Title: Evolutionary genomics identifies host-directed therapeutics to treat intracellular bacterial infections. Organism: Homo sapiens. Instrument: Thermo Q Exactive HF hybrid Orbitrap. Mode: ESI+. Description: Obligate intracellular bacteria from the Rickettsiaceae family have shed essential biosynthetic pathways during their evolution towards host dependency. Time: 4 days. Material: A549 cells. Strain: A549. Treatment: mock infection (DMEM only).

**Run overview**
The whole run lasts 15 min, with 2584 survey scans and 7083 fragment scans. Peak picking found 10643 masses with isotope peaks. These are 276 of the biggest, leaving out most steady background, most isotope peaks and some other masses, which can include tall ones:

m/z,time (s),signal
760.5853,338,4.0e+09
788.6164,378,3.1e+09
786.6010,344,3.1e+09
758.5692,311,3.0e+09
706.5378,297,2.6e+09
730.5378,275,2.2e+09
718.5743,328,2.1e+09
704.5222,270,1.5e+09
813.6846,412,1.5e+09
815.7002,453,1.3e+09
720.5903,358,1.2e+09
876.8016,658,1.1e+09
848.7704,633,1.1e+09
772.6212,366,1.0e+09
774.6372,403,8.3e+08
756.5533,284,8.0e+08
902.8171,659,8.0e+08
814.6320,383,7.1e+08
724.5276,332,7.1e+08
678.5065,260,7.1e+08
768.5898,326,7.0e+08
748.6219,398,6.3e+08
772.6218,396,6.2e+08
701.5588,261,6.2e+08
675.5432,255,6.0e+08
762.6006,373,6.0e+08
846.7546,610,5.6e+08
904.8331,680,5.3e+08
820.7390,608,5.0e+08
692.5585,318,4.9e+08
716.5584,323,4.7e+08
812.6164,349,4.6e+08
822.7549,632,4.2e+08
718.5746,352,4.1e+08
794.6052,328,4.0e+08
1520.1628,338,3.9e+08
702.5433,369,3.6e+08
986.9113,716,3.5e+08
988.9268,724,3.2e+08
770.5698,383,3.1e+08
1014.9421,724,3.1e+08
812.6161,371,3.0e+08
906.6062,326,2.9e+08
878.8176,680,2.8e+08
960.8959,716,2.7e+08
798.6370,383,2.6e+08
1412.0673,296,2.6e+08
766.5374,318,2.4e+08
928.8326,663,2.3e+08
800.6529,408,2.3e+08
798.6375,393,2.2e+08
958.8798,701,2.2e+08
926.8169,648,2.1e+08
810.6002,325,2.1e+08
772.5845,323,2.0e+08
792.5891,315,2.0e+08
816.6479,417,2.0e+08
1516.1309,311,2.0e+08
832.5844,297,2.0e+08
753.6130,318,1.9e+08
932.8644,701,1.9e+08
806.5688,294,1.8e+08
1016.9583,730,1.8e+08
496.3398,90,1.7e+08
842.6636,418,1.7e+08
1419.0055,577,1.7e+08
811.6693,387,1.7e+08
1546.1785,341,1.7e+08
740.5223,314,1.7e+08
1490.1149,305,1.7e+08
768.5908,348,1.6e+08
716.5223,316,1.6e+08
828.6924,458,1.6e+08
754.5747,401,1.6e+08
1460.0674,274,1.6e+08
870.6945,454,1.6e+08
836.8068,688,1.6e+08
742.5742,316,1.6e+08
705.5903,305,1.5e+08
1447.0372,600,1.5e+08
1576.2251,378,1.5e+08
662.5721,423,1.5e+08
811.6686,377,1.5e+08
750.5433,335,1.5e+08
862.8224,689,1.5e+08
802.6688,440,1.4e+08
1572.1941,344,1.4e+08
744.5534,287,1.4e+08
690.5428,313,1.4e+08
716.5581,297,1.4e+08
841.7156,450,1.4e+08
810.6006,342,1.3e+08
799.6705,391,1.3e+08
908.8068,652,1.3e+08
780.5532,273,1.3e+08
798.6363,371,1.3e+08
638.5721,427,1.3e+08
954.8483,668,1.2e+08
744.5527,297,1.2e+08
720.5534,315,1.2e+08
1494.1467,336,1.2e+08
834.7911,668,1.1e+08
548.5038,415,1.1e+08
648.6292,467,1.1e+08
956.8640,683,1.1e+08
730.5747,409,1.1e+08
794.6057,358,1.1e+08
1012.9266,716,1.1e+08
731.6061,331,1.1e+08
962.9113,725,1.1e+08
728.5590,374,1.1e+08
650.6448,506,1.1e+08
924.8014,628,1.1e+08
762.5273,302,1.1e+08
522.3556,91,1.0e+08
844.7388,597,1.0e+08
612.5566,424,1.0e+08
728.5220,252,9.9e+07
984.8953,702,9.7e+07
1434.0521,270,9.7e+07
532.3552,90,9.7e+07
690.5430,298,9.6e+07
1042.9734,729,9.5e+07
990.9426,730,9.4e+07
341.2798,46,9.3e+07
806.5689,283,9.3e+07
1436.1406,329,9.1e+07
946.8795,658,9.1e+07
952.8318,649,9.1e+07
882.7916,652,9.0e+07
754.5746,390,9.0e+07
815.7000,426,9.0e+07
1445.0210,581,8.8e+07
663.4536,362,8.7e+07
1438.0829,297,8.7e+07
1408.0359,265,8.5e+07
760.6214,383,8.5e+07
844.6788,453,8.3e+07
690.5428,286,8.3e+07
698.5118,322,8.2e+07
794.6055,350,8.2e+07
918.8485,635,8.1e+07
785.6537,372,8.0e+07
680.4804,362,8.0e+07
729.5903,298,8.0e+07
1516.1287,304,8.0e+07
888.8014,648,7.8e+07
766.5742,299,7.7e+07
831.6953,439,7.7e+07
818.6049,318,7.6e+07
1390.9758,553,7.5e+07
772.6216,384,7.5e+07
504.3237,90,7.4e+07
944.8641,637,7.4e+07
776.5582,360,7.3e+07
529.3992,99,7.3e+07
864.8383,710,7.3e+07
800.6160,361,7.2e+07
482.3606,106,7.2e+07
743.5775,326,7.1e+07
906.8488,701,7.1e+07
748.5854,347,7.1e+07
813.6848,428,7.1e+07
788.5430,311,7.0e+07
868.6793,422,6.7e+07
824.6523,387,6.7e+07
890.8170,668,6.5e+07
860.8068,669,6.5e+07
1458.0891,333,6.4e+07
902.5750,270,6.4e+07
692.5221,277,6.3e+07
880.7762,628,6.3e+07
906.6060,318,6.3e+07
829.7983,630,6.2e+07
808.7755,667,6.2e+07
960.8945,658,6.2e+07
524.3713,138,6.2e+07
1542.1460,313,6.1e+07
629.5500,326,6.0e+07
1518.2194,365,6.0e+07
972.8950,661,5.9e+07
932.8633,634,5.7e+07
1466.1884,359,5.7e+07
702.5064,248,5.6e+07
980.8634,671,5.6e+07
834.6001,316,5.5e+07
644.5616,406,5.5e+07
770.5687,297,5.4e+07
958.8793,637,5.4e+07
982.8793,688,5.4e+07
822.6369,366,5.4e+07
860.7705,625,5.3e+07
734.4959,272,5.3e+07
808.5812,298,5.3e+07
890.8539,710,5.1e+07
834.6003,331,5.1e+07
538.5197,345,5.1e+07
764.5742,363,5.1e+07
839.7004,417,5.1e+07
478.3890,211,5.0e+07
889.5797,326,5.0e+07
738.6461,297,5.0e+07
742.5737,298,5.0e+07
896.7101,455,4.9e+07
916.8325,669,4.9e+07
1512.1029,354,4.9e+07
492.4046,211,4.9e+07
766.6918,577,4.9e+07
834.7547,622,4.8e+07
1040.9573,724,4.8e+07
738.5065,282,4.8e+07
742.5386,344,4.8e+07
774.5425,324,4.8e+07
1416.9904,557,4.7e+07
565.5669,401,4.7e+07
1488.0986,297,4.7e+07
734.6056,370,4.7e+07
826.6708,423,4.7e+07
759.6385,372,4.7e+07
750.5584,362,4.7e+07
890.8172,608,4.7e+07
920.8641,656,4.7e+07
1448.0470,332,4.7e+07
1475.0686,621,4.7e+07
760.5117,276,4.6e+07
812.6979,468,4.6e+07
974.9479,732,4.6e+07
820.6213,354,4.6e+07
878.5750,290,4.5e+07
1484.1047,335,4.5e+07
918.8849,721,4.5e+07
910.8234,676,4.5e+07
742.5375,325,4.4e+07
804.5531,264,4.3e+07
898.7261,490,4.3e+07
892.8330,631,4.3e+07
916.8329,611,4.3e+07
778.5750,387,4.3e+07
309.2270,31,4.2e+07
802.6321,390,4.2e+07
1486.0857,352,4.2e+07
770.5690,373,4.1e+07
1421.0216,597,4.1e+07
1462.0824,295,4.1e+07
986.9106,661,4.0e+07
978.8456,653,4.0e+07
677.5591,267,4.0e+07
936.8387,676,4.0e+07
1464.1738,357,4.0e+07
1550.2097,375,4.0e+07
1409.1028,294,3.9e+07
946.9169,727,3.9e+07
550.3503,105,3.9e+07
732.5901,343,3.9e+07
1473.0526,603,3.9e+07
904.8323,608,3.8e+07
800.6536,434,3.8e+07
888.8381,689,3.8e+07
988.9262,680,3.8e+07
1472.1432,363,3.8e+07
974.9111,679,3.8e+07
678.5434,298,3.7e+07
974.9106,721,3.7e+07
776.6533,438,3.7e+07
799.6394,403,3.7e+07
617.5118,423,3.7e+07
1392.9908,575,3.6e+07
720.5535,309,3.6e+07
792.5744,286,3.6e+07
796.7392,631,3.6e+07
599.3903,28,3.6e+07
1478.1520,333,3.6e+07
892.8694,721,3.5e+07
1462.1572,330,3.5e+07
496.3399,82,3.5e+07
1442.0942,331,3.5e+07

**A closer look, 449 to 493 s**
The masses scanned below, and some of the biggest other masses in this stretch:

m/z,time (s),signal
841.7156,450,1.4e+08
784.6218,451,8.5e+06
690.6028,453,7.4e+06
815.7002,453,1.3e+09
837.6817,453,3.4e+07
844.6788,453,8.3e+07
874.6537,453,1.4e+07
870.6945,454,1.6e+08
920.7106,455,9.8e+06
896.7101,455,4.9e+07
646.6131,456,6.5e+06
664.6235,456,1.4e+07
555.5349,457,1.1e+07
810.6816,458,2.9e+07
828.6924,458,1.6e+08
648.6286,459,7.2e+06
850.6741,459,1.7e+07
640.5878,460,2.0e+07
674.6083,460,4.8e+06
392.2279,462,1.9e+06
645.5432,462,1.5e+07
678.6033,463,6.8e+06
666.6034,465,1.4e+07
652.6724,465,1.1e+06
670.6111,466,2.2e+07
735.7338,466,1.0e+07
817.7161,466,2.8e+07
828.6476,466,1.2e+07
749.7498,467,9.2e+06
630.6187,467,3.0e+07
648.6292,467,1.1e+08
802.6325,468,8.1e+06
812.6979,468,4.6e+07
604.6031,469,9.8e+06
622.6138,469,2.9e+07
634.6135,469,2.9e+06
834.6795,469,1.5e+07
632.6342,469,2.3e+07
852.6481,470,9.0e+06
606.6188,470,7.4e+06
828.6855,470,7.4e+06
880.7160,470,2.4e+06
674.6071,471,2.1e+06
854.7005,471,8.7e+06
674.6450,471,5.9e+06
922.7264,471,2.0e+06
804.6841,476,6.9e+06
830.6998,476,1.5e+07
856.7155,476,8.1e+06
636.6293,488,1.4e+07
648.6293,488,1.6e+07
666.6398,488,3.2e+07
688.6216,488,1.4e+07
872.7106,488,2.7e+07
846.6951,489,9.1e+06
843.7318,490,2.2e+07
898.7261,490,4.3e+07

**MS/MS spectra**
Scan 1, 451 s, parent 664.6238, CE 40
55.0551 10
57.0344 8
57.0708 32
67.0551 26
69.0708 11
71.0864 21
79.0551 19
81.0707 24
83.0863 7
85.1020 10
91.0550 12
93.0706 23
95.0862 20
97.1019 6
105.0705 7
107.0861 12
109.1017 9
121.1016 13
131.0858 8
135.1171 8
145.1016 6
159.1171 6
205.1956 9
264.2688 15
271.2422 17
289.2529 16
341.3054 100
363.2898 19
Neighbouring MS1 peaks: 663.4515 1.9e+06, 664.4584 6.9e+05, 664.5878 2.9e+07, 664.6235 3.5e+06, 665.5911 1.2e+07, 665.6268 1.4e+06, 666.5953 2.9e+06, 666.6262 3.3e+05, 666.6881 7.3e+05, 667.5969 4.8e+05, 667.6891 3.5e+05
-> Ion formula C42H82NO4+; adduct and structure open. A better scan would help confirm this. Confidence 0.97. The spectrum may be mixed.
Fragment ions:
  55.0551 C4H7+
  57.0344 C3H5O+
  57.0708 C4H9+
  67.0551 C5H7+
  69.0708 C5H9+
  71.0864 C5H11+
  79.0551 C6H7+
  81.0707 C6H9+
  83.0863 C6H11+
  85.1020 C6H13+
  91.0550 C7H7+
  93.0706 C7H9+
  95.0862 C7H11+
  97.1019 C7H13+
  105.0705 C8H9+
  107.0861 C8H11+
  109.1017 C8H13+
  121.1016 C9H13+
  131.0858 C10H11+
  135.1171 C10H15+
  145.1016 C11H13+
  159.1171 C12H15+
  205.1956 C15H25+

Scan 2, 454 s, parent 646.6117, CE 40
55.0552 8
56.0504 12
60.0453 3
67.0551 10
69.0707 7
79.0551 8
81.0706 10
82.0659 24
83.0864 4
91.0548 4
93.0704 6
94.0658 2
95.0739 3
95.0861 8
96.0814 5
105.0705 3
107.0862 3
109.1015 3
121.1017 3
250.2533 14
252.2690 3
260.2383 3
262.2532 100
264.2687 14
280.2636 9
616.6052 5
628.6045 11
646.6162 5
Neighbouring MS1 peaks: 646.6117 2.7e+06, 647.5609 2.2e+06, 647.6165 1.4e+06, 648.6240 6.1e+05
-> Ion formula C42H80NO3+; adduct and structure open.

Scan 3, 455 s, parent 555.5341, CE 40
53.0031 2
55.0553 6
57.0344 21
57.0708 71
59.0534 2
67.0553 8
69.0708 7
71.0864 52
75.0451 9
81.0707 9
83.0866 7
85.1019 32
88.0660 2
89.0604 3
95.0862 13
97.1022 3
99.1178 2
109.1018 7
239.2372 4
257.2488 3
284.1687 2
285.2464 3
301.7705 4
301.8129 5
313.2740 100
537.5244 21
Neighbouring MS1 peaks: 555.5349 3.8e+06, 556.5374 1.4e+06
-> Ion formula C35H71O4+; adduct and structure open. Confidence 1.00.
Fragment ions:
  55.0553 C4H7+
  57.0344 C3H5O+
  57.0708 C4H9+
  67.0553 C5H7+
  69.0708 C5H9+
  71.0864 C5H11+
  75.0451 C3H7O2+
  81.0707 C6H9+
  83.0866 C6H11+
  85.1019 C6H13+
  95.0862 C7H11+
  109.1018 C8H13+

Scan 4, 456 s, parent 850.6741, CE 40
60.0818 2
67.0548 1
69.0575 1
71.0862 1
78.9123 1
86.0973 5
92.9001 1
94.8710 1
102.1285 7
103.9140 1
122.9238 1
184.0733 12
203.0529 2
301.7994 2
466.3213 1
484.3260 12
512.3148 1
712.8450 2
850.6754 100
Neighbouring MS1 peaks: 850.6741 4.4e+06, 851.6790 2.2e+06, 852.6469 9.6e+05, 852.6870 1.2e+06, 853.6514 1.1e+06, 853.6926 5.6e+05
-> By mass alone: 102.1285 C6H16N+, 86.0973 C5H12N+, 71.0862 C5H11+, 67.0548 C5H7+.

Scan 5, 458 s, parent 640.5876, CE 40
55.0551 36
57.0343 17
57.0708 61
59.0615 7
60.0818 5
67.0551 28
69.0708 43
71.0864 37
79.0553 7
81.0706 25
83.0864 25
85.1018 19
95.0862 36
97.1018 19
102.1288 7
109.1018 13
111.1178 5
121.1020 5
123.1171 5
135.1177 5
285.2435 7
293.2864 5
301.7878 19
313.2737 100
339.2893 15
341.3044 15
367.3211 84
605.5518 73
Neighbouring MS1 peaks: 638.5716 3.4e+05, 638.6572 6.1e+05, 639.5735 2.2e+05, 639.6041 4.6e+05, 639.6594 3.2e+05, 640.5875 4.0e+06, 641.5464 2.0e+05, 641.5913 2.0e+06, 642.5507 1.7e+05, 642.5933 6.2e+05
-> Ion formula C39H78NO5+; adduct and structure open. Confidence 1.00.
Fragment ions:
  55.0551 C4H7+
  57.0343 C3H5O+
  57.0708 C4H9+
  67.0551 C5H7+
  69.0708 C5H9+
  71.0864 C5H11+
  79.0553 C6H7+
  81.0706 C6H9+
  83.0864 C6H11+
  85.1018 C6H13+
  95.0862 C7H11+
  97.1018 C7H13+
  109.1018 C8H13+
  111.1178 C8H15+
  121.1020 C9H13+
  123.1171 C9H15+
  135.1177 C10H15+
  285.2435 C17H33O3+
  293.2864 C20H37O+

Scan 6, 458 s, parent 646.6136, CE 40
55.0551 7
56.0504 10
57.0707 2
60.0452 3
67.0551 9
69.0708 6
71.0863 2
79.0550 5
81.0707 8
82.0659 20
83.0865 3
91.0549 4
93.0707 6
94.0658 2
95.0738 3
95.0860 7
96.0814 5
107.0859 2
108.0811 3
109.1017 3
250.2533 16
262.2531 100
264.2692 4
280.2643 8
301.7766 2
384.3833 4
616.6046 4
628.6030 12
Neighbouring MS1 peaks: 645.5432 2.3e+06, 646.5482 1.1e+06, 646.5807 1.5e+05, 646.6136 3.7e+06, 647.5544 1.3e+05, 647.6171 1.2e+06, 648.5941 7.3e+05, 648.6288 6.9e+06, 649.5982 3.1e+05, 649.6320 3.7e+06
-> Ion formula C42H80NO3+; adduct and structure open.

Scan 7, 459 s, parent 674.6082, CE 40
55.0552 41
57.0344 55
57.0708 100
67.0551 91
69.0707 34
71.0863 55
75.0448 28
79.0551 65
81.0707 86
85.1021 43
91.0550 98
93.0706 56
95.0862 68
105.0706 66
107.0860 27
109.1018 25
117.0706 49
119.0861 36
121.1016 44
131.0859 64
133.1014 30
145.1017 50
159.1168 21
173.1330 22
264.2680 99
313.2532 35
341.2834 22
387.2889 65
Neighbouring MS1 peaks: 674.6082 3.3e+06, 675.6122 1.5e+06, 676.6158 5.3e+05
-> By mass alone: 145.1017 C11H13+, 131.0859 C10H11+, 121.1016 C9H13+, 119.0861 C9H11+, 117.0706 C9H9+, 109.1018 C8H13+, 107.0860 C8H11+, 105.0706 C8H9+, 95.0862 C7H11+, 93.0706 C7H9+, 91.0550 C7H7+, 85.1021 C6H13+, 81.0707 C6H9+, 79.0551 C6H7+, 75.0448 C3H7O2+, 71.0863 C5H11+, 69.0707 C5H9+, 67.0551 C5H7+. Commonly read as 91.0550 (benzyl or tropylium), though other structures fit.

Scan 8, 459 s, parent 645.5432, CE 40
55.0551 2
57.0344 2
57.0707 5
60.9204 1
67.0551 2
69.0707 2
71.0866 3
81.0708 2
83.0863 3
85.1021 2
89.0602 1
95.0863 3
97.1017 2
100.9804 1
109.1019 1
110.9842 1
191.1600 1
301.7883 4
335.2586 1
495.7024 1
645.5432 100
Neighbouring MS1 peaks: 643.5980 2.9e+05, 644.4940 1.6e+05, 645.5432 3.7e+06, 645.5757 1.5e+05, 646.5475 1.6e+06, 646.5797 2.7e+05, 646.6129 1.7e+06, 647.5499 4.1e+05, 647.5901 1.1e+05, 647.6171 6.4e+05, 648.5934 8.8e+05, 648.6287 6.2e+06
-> Best ion formula, uncertain: C39H74NaO5+.
Fragment ions:
  55.0551 C4H7+
  57.0344 C3H5O+
  57.0707 C4H9+
  67.0551 C5H7+
  69.0707 C5H9+
  71.0866 C5H11+
  81.0708 C6H9+
  83.0863 C6H11+
  85.1021 C6H13+
  95.0863 C7H11+
  97.1017 C7H13+
  109.1019 C8H13+
  335.2586 C19H36NaO3+
  645.5432 precursor

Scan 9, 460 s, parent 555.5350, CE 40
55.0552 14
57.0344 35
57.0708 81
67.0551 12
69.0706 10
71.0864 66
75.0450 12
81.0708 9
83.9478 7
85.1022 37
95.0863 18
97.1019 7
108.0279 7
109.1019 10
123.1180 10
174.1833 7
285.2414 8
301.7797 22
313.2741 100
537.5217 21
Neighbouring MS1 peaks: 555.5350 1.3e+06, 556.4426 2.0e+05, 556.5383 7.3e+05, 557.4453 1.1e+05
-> Ion formula C35H71O4+; adduct and structure open. Confidence 1.00.
Fragment ions:
  55.0552 C4H7+
  57.0344 C3H5O+
  57.0708 C4H9+
  67.0551 C5H7+
  69.0706 C5H9+
  71.0864 C5H11+
  75.0450 C3H7O2+
  81.0708 C6H9+
  85.1022 C6H13+
  95.0863 C7H11+
  97.1019 C7H13+
  109.1019 C8H13+
  123.1180 C9H15+

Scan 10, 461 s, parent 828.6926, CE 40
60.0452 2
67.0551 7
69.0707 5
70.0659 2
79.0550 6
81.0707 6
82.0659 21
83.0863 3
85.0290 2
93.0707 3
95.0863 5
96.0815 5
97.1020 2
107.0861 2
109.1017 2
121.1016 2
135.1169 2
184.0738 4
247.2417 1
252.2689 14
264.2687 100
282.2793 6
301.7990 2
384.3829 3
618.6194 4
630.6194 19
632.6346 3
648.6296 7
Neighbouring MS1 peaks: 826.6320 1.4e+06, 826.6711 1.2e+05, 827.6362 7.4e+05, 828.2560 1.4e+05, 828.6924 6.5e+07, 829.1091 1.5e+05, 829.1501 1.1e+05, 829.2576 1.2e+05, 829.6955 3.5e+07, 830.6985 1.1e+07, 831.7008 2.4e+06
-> Ion formula C48H94NO9+; adduct and structure open.

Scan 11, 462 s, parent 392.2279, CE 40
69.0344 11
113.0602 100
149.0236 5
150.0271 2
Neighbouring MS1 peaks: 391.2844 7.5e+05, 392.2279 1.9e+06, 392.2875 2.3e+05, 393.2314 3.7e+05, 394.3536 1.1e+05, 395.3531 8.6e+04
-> Likely formula C18H30O8 ([M+NH4]+, ion C18H34NO8+). Confidence 0.98.
Ranked candidates for C18H30O8 [M+NH4]+:
  C=C(C)C(=O)OCCOCCOCCOCCOCCOC(=O)C(=C)C: 0.53
  not listed: 0.47
Fragment ions:
  69.0344 C4H5O+
  113.0602 C6H9O2+
  149.0236 C8H5O3+

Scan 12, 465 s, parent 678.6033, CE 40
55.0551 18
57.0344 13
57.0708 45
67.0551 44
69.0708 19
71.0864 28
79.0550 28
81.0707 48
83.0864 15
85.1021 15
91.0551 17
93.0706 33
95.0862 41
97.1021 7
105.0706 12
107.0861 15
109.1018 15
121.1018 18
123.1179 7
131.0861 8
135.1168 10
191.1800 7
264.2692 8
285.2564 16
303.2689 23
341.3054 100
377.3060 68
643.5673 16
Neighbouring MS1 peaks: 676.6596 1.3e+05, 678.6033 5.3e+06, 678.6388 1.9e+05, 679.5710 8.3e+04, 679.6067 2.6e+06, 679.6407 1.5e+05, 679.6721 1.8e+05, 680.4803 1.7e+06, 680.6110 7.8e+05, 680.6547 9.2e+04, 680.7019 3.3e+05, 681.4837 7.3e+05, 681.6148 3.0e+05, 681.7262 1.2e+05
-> [M+NH4]+ of DG 18:0_21:3, C42H76O5 (rule-based lipid annotation). Double-bond positions are not determined.
Fragment ions:
  55.0551 C4H7+
  57.0344 C3H5O+
  57.0708 C4H9+
  67.0551 C5H7+
  69.0708 C5H9+
  71.0864 C5H11+
  79.0550 C6H7+
  81.0707 C6H9+
  83.0864 C6H11+
  85.1021 C6H13+
  91.0551 C7H7+
  93.0706 C7H9+
  95.0862 C7H11+
  97.1021 C7H13+
  105.0706 C8H9+
  107.0861 C8H11+
  109.1018 C8H13+
  121.1018 C9H13+
  123.1179 C9H15+
  131.0861 C10H11+
  135.1168 C10H15+
  191.1800 C14H23+
  264.2692 C18H34N+

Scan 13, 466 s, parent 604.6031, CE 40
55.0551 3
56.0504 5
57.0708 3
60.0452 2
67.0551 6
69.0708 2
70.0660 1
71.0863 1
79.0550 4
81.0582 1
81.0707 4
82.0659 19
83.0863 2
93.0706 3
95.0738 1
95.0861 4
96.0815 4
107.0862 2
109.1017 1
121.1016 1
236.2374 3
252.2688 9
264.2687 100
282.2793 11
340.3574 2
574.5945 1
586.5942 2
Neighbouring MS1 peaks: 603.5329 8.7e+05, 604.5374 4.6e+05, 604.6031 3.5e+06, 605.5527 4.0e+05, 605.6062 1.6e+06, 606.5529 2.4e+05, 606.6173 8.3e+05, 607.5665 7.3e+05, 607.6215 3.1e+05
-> Lipid: Cer 18:1;O2/22:0 (C40H79NO3, [M+H-H2O]+). Double-bond positions are not determined.
Fragment ions:
  56.0504 C3H6N+
  67.0551 C5H7+
  79.0550 C6H7+
  81.0707 C6H9+
  82.0659 C5H8N+
  96.0815 C6H10N+

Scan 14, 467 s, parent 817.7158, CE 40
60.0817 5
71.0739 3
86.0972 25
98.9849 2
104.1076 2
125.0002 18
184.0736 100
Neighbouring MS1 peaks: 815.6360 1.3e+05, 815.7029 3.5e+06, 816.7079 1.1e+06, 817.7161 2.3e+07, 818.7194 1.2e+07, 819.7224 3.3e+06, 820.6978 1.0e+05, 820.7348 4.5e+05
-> [M+H]+ of SM 42:0;O2, C47H97N2O6P (rule-based lipid annotation). Sum composition; the individual chains are not resolved.
Fragment ions:
  60.0817 C3H10N+
  86.0972 C5H12N+
  125.0002 C2H6O4P+
  184.0736 C5H15NO4P+

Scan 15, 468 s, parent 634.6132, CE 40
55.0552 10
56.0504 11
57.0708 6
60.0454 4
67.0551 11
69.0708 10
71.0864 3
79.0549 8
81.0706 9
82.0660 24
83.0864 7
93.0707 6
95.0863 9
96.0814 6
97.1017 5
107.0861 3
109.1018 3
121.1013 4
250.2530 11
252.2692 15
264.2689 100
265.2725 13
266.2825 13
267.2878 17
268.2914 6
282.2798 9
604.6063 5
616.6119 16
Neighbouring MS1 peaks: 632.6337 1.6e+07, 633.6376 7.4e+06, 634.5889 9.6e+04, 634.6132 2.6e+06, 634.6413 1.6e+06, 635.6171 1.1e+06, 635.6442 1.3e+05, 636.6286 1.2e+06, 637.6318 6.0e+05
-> Lipid: Cer 18:1;O2/23:1 (C41H79NO3, [M+H]+).
Fragment ions:
  55.0552 C4H7+
  56.0504 C3H6N+
  57.0708 C4H9+
  67.0551 C5H7+
  69.0708 C5H9+
  79.0549 C6H7+
  81.0706 C6H9+
  82.0660 C5H8N+
  83.0864 C6H11+
  93.0707 C7H9+
  95.0863 C7H11+
  96.0814 C6H10N+
  97.1017 C7H13+
  252.2692 C17H34N+
  604.6063 C40H78NO2+ (loss of CH2O)

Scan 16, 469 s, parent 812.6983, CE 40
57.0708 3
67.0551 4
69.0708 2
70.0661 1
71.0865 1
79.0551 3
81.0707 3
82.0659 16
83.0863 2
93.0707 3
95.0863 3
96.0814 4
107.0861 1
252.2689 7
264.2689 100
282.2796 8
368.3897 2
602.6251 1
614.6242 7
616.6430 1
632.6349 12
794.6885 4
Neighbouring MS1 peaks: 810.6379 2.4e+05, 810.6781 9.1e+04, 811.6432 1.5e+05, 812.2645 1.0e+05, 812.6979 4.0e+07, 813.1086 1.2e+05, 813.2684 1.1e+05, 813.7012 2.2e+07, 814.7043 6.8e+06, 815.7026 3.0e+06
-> [M+H]+ of HexCer 18:1;O2/24:0, C48H93NO8 (rule-based lipid annotation). Double-bond positions are not determined.
Fragment ions:
  67.0551 C5H7+
  82.0659 C5H8N+

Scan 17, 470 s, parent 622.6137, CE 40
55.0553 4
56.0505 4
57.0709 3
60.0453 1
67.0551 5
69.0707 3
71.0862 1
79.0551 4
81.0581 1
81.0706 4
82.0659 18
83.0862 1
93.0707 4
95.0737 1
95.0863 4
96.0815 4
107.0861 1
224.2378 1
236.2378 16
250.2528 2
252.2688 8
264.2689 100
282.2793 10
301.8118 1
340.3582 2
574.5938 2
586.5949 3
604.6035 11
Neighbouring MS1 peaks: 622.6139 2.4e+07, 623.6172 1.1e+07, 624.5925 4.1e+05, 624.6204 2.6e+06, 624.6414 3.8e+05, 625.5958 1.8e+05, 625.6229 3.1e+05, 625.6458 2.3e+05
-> Elutes with scan 13, and the two masses fit one molecule, C40H79NO3, as [M+H-H2O]+ there and [M+H]+ here. Lipid: Cer 18:1;O2/22:0 (C40H79NO3, [M+H]+).
Fragment ions:
  56.0505 C3H6N+
  67.0551 C5H7+
  79.0551 C6H7+
  81.0706 C6H9+
  82.0659 C5H8N+
  93.0707 C7H9+
  96.0815 C6H10N+
  236.2378 C16H30N+

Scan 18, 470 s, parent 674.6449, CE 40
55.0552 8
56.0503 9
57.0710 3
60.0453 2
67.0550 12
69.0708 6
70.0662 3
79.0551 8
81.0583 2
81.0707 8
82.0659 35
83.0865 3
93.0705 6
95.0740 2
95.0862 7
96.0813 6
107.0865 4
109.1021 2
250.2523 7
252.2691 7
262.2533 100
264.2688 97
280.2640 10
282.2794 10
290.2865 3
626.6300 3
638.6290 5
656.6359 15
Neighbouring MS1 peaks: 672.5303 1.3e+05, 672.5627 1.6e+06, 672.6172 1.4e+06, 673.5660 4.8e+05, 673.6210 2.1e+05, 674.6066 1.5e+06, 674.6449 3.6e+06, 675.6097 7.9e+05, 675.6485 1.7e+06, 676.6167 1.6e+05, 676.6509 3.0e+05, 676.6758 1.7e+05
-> [M+H]+ of Cer 44:3;O2, C44H83NO3 (rule-based lipid annotation).
Fragment ions:
  55.0552 C4H7+
  56.0503 C3H6N+
  67.0550 C5H7+
  69.0708 C5H9+
  79.0551 C6H7+
  81.0707 C6H9+
  82.0659 C5H8N+
  93.0705 C7H9+
  95.0862 C7H11+
  96.0813 C6H10N+
  252.2691 C17H34N+
  638.6290 C44H80NO+ (loss of 2 H2O)
  656.6359 C44H82NO2+ (loss of H2O)

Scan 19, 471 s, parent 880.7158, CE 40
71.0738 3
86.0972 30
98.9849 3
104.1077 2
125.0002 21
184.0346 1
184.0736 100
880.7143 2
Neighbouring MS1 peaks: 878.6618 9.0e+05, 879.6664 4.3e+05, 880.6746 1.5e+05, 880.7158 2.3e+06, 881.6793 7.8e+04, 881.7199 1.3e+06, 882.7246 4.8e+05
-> Lipid: PC O-44:4 (C52H98NO7P, [M+H]+).
Fragment ions:
  86.0972 C5H12N+
  125.0002 C2H6O4P+
  184.0736 C5H15NO4P+
  880.7143 precursor

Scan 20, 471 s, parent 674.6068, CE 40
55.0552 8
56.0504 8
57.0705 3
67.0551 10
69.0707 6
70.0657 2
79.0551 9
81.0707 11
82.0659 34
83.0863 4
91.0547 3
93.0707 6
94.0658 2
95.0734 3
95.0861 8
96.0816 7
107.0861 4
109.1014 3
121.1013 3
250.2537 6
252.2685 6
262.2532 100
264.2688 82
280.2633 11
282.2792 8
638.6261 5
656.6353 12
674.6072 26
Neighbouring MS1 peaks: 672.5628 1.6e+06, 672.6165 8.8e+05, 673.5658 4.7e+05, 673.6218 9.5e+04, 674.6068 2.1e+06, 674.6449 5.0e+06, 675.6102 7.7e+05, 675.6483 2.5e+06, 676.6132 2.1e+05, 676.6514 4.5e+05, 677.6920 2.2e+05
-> By mass alone: 96.0816 C6H10N+, 95.0861 C7H11+, 93.0707 C7H9+, 82.0659 C5H8N+, 81.0707 C6H9+, 79.0551 C6H7+, 69.0707 C5H9+, 67.0551 C5H7+. The spectrum may be mixed.

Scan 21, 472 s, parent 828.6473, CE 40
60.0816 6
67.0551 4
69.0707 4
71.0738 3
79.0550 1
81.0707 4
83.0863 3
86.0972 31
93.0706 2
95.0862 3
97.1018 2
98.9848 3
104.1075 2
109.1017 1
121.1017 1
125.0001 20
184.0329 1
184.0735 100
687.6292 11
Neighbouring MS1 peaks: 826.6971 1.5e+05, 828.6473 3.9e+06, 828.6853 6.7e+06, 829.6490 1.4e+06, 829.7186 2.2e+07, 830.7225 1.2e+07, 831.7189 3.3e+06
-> Ion formula C47H91NO8P+; adduct and structure open. Confidence 1.00.
Fragment ions:
  60.0816 C3H10N+
  69.0707 C5H9+
  86.0972 C5H12N+
  125.0001 C2H6O4P+
  184.0735 C5H15NO4P+

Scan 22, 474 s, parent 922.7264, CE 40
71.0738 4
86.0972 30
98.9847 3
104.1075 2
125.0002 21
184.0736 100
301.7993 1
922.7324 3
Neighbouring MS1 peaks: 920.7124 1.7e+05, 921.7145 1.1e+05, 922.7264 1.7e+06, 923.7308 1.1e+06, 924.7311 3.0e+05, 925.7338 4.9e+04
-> phosphatidylcholine; PC 46:4; C54H100NO8P; [M+H]+.
Fragment ions:
  86.0972 C5H12N+
  125.0002 C2H6O4P+
  184.0736 C5H15NO4P+
  922.7324 precursor

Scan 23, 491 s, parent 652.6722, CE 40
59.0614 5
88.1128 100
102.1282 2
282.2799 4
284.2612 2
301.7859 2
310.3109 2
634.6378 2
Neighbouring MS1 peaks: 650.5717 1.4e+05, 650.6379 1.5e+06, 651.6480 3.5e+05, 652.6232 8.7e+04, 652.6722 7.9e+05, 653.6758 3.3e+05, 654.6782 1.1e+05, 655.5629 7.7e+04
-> By mass alone: 88.1128 C5H14N+. Candidate ion formulas, none certain: C41H86N3O2+ 0.30.

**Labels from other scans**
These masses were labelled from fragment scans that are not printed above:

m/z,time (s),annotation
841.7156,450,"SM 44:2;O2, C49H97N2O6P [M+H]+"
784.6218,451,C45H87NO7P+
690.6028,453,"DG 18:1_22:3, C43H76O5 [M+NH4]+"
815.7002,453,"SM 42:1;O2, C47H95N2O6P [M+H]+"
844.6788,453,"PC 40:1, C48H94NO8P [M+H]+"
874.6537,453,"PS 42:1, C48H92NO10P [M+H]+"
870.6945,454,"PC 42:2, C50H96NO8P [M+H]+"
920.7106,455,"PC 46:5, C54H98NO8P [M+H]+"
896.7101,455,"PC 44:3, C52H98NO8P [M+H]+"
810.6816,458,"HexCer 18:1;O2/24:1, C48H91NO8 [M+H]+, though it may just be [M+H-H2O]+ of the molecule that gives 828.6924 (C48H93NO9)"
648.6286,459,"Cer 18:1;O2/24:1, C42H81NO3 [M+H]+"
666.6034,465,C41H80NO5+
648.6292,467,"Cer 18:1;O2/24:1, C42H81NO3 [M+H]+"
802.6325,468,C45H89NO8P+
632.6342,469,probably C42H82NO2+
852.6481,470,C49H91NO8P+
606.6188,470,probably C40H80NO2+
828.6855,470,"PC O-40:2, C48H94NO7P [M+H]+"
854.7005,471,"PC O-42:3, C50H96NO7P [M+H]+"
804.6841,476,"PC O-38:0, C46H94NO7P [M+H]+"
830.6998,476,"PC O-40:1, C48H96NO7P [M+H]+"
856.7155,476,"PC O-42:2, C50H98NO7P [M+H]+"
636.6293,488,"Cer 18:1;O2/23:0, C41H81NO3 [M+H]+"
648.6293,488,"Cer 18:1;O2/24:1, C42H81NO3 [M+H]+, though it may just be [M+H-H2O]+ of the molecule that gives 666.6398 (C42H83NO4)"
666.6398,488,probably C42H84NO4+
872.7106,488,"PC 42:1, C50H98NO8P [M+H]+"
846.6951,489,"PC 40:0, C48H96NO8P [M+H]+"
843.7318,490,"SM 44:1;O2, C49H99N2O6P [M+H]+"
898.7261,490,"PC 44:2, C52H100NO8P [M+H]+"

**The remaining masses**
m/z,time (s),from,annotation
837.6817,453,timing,probably [M+Na]+ of the molecule that gives 815.7002 (SM 42:1;O2)
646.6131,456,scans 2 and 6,probably C42H80NO3+
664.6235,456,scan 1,probably C42H82NO4+ (the spectrum may be mixed)
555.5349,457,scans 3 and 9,C35H71O4+
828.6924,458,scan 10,"probably C48H94NO9+, which with 850.6741 fits [M+H]+ of C48H93NO9"
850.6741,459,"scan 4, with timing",probably [M+Na]+ of the molecule that gives 828.6924 (C48H93NO9)
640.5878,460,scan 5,C39H78NO5+
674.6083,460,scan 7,no label
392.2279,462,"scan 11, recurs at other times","probably C18H30O8 [M+NH4]+ (perhaps background, or a peak's tail)"
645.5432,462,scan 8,tentatively C39H74NaO5+
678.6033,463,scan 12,"DG 18:0_21:3, C42H76O5 [M+NH4]+"
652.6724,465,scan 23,no label
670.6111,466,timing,probably [M+Na]+ of the molecule that gives 648.6292 (Cer 18:1;O2/24:1)
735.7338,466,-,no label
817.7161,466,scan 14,"SM 42:0;O2, C47H97N2O6P [M+H]+"
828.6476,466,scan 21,C47H91NO8P+
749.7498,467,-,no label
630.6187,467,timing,probably [M+H-H2O]+ of the molecule that gives 648.6292 (Cer 18:1;O2/24:1)
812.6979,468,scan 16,"HexCer 18:1;O2/24:0, C48H93NO8 [M+H]+"
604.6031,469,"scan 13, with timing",probably [M+H-H2O]+ of the molecule that gives 622.6138 (Cer 18:1;O2/22:0)
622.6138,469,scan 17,"Cer 18:1;O2/22:0, C40H79NO3 [M+H]+"
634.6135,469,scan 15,"Cer 18:1;O2/23:1, C41H79NO3 [M+H]+"
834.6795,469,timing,probably [M+Na]+ of the molecule that gives 812.6979 (HexCer 18:1;O2/24:0)
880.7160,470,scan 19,"PC O-44:4, C52H98NO7P [M+H]+"
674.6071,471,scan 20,no label
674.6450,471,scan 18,"Cer 44:3;O2, C44H83NO3 [M+H]+"
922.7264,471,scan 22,"PC 46:4, C54H100NO8P [M+H]+"
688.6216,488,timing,probably [M+Na]+ of the molecule that gives 666.6398 (C42H83NO4)

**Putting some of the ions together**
- At 453 s, 2 masses probably come from one molecule, SM 42:1;O2 (C47H95N2O6P): 815.7002 [M+H]+ and 837.6817 [M+Na]+.
- At 458 s, 2 masses probably come from one molecule, C48H93NO9: 828.6924 [M+H]+ and 850.6741 [M+Na]+.
- At 467 s, 3 masses probably come from one molecule, Cer 18:1;O2/24:1 (C42H81NO3): 648.6292 [M+H]+, 670.6111 [M+Na]+ and 630.6187 [M+H-H2O]+.
- At 468 s, 2 masses probably come from one molecule, HexCer 18:1;O2/24:0 (C48H93NO8): 812.6979 [M+H]+ and 834.6795 [M+Na]+.
- At 469 s, 2 masses probably come from one molecule, Cer 18:1;O2/22:0 (C40H79NO3): 622.6138 [M+H]+ and 604.6031 [M+H-H2O]+.
- At 488 s, 2 masses probably come from one molecule, C42H83NO4: 666.6398 [M+H]+ and 688.6216 [M+Na]+.